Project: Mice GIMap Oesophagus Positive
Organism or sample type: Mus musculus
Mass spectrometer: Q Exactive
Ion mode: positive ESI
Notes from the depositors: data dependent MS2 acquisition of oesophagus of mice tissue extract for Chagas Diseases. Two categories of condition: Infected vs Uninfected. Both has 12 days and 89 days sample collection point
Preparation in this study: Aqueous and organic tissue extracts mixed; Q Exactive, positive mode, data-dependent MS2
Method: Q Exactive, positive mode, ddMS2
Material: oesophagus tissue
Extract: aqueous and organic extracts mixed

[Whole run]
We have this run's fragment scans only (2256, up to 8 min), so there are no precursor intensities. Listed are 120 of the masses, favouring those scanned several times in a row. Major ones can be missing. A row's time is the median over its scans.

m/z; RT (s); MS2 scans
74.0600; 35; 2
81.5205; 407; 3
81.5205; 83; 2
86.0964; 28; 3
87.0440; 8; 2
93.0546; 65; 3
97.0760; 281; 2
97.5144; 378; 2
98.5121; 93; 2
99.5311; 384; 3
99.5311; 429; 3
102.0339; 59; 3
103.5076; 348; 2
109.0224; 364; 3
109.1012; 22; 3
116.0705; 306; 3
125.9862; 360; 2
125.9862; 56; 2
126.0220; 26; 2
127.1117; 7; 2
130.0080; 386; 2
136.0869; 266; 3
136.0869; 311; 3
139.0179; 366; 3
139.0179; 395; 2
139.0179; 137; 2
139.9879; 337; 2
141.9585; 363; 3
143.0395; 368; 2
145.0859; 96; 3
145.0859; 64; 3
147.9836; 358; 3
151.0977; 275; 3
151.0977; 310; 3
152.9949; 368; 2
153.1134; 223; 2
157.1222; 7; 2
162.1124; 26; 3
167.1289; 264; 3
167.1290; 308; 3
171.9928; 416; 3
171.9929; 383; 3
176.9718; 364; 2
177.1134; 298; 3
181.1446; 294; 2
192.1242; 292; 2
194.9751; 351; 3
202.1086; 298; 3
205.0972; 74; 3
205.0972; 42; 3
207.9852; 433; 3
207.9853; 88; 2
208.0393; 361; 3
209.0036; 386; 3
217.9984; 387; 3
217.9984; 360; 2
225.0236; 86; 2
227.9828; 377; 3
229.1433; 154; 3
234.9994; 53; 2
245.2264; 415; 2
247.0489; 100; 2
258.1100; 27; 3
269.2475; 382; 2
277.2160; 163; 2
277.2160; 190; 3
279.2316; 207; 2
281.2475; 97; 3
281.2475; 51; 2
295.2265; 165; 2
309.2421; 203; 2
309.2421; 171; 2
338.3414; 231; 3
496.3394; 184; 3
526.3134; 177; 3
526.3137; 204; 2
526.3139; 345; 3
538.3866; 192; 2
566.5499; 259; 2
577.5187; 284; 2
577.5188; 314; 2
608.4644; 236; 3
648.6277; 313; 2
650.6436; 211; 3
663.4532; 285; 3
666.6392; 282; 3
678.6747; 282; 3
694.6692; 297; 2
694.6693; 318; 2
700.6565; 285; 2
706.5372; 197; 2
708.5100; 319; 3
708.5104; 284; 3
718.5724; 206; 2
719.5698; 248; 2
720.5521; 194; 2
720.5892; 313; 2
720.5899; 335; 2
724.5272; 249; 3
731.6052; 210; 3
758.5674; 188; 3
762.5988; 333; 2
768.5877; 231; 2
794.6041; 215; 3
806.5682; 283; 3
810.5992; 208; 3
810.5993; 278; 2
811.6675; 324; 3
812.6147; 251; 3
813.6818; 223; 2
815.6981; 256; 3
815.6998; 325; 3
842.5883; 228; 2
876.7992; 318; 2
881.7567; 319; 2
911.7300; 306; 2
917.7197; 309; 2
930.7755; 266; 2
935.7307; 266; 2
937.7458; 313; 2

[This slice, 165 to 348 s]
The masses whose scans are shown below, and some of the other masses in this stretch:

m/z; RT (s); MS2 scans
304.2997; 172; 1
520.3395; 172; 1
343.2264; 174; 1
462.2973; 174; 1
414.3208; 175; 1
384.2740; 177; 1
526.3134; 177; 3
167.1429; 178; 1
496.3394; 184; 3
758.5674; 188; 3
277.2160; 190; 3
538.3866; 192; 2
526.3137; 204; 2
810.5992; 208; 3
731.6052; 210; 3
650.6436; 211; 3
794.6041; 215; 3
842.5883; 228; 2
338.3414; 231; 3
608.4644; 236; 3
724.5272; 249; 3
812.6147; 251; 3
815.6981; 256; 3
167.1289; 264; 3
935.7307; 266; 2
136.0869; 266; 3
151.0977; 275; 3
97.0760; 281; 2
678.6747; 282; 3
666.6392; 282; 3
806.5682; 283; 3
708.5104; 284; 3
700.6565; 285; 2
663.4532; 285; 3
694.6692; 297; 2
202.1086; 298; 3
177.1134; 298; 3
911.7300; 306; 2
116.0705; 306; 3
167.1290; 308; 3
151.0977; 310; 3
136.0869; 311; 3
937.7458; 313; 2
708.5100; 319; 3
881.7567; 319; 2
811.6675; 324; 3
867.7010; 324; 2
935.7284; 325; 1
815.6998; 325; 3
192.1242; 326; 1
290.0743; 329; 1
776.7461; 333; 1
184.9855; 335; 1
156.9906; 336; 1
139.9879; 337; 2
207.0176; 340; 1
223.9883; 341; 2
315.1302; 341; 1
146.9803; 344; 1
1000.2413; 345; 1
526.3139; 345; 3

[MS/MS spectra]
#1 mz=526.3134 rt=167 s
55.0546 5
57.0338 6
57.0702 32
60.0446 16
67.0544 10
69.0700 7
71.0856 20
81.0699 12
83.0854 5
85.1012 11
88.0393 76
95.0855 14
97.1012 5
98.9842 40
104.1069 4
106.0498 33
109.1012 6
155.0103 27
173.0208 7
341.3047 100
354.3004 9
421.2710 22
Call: Lipid LPS 18:0 (C24H48NO9P, [M+H]+); chains and positions are not fixed.

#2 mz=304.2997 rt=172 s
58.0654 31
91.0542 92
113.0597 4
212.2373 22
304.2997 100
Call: [M]+ of C21H38N: Benzododecinium, CCCCCCCCCCCC[N+](C)(C)Cc1ccccc1, or an isomer much like it.

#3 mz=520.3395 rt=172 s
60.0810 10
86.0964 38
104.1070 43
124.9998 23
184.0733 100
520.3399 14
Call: lysophosphatidylcholine; LPC 18:2; C26H50NO7P; [M+H]+.

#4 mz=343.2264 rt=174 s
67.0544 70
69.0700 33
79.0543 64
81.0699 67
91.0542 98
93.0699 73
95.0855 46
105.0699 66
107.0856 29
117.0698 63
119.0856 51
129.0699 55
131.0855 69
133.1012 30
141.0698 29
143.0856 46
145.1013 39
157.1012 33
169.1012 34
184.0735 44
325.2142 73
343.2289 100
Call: By mass alone: 131.0855 C10H11+, 93.0699 C7H9+, 91.0542 C7H7+, 81.0699 C6H9+, 67.0544 C5H7+. Often a marker: 91.0542 (benzyl or tropylium); isomers are possible. No confident formula. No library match.

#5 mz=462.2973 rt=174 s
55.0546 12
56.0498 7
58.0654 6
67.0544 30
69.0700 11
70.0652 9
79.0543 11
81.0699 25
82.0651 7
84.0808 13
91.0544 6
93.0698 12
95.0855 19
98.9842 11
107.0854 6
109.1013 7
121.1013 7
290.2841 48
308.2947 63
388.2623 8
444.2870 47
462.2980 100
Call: Neutral losses: H2O to 444.2870. Probably LPE O-18:3, C23H44NO6P, as [M+H]+.

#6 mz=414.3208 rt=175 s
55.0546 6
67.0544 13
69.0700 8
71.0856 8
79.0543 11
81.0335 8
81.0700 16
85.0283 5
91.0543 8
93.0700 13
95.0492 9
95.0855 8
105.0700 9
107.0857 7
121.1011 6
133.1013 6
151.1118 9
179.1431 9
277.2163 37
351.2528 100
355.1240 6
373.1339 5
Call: Ion formula probably C23H44NO5+. This scan alone may not settle the call.

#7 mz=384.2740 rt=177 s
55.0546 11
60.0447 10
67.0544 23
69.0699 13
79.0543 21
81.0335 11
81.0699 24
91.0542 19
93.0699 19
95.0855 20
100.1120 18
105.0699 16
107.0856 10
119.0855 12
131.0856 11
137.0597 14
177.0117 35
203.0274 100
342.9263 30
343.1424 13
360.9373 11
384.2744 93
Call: Ion formula C21H38NO5+; adduct and structure open. This scan alone may not settle the call.

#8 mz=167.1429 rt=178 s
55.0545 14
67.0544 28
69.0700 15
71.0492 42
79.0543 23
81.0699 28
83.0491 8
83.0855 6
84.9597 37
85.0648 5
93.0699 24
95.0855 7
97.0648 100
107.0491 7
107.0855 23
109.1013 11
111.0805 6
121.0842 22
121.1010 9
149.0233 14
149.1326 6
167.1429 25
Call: Ion C11H19O+, likely [M+H]+ of C11H18O; structure open.
Candidates for C11H18O [M+H]+, with the chance of each:
undeca-1,3,5-trien-1-ol, CCCCCC=CC=CC=CO (0.18)
undec-1-yn-5-one, C#CCCC(=O)CCCCCC (0.08)
undeca-3,5-dien-2-one, CCCCCC=CC=CC(C)=O (0.08)
something else (0.66)

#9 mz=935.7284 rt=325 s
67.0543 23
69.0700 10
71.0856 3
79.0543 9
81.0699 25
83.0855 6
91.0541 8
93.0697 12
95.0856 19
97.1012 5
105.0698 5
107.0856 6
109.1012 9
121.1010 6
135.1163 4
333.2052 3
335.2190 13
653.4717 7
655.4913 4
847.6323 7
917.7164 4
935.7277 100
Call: Neutral losses: H2O to 917.7164. Ion C57H100NaO8+, likely [M+Na]+ of C57H100O8; structure open.

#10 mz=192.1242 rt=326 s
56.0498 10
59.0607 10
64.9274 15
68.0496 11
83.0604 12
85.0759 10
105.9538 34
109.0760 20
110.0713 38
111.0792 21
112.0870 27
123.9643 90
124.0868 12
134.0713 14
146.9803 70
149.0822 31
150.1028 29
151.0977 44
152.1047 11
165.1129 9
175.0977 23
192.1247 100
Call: Neutral losses: NH3 to 175.0977, HCN to 165.1129. Ion formula probably C9H14N5+.

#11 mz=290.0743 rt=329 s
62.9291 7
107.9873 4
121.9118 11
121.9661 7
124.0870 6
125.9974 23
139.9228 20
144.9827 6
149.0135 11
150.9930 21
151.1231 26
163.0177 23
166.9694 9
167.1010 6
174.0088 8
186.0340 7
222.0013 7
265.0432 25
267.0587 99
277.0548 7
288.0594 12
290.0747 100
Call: By mass alone: 124.0870 C6H10N3+. No confident formula. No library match.

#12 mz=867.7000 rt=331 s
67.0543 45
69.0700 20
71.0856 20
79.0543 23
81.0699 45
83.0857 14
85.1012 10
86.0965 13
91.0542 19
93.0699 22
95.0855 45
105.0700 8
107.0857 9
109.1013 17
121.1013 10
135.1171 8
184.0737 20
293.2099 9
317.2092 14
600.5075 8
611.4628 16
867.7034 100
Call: By mass alone: 95.0855 C7H11+, 93.0699 C7H9+, 81.0699 C6H9+, 79.0543 C6H7+, 67.0543 C5H7+. No confident formula. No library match.

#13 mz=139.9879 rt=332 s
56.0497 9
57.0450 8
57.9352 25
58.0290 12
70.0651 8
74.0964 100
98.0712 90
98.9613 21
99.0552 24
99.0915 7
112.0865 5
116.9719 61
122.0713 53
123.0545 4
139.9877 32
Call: No confident formula. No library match.

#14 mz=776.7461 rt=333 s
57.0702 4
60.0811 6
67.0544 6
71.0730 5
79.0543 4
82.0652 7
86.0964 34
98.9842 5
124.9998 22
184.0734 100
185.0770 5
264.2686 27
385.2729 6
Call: By mass alone: 86.0964 C5H12N+, 82.0652 C5H8N+, 67.0544 C5H7+, 60.0811 C3H10N+. No confident formula. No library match.

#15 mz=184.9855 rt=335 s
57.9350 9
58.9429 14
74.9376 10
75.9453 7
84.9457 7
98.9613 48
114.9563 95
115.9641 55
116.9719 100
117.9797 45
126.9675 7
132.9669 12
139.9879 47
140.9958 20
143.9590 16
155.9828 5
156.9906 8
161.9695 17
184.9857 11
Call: Reads as inorganic or metal-containing ion.

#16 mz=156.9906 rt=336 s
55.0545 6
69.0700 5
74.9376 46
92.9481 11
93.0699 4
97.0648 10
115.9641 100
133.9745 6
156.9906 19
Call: Reads as inorganic or metal-containing ion.

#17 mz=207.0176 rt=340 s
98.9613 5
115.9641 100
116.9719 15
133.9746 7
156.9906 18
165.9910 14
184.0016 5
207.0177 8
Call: Reads as inorganic or metal-containing ion.

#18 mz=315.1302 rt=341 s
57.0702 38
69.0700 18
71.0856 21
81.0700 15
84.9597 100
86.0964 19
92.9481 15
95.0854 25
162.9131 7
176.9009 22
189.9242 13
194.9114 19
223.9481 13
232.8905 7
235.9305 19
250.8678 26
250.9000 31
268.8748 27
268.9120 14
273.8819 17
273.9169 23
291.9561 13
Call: By mass alone: 95.0854 C7H11+, 86.0964 C5H12N+, 71.0856 C5H11+, 69.0700 C5H9+, 57.0702 C4H9+. No confident formula. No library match.

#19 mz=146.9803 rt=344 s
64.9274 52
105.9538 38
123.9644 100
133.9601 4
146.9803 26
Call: Reads as inorganic or metal-containing ion.

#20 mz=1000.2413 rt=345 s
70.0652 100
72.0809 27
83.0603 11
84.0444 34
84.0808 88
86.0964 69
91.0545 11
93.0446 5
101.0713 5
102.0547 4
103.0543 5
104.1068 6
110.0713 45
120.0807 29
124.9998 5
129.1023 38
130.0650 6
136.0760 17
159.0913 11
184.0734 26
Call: By mass alone: 129.1023 C6H13N2O+, 110.0713 C5H8N3+, 86.0964 C5H12N+, 84.0808 C5H10N+, 70.0652 C4H8N+. Often a marker: 110.0713 (histidine immonium), 84.0808 (lysine or pipecolate immonium), 70.0652 (proline immonium); isomers are possible. No confident formula. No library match.

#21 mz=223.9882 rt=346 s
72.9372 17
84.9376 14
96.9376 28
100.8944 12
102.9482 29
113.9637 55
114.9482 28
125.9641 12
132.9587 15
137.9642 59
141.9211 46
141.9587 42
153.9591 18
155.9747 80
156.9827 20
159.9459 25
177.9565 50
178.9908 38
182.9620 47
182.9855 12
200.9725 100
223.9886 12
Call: Reads as inorganic or metal-containing ion.

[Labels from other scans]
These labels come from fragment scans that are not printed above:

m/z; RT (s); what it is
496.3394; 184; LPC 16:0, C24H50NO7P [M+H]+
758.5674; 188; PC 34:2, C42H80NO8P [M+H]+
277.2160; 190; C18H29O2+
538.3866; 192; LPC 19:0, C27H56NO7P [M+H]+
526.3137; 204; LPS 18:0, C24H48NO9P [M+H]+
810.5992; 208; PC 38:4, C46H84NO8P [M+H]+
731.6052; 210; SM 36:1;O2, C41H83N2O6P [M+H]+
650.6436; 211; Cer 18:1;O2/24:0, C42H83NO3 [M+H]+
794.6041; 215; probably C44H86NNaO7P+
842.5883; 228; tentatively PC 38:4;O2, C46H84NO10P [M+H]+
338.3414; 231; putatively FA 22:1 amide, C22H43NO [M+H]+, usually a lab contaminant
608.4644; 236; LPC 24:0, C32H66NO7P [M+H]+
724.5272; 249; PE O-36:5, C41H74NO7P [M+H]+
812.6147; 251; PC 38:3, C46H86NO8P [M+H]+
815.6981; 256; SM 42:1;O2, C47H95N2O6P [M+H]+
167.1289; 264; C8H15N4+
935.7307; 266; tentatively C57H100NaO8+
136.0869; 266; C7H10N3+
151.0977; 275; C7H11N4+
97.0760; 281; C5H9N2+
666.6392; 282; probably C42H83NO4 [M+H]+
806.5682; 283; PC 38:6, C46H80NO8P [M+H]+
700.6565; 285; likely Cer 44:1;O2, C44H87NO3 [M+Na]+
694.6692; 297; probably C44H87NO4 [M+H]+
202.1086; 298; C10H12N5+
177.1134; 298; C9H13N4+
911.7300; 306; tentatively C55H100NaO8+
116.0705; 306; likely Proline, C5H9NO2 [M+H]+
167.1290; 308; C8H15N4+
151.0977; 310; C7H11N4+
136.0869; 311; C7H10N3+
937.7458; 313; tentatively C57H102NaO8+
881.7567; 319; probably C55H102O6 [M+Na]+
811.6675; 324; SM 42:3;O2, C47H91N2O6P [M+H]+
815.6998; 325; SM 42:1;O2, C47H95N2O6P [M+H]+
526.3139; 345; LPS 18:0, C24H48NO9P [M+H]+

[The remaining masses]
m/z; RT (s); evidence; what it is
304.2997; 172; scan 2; Benzododecinium or an isomer, C21H38N [M]+, usually a lab contaminant
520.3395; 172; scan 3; LPC 18:2, C26H50NO7P [M+H]+
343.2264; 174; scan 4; not assigned
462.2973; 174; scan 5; likely LPE O-18:3, C23H44NO6P [M+H]+
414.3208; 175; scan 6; tentatively C23H44NO5+
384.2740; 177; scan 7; probably C21H38NO5+
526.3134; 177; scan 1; LPS 18:0, C24H48NO9P [M+H]+
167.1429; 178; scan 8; probably C11H18O [M+H]+
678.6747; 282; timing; probably [M+H]+ of the molecule that gives 700.6565 (likely Cer 44:1;O2)
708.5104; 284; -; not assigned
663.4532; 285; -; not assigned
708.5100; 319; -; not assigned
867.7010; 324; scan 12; not assigned
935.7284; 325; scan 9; probably C57H100O8 [M+Na]+
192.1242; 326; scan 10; tentatively C9H14N5+
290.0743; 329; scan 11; not assigned
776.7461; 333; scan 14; not assigned
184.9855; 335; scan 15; probably an inorganic or metal-containing ion
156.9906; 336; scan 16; probably an inorganic or metal-containing ion
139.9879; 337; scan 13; not assigned
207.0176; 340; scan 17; probably an inorganic or metal-containing ion
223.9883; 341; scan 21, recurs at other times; probably an inorganic or metal-containing ion (perhaps background, or a peak's tail)
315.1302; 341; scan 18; not assigned
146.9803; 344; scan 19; probably an inorganic or metal-containing ion
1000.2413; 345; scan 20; not assigned

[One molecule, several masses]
- At 285 s, 2 masses probably come from one molecule, likely Cer 44:1;O2 (C44H87NO3): 700.6565 [M+Na]+ and 678.6747 [M+H]+.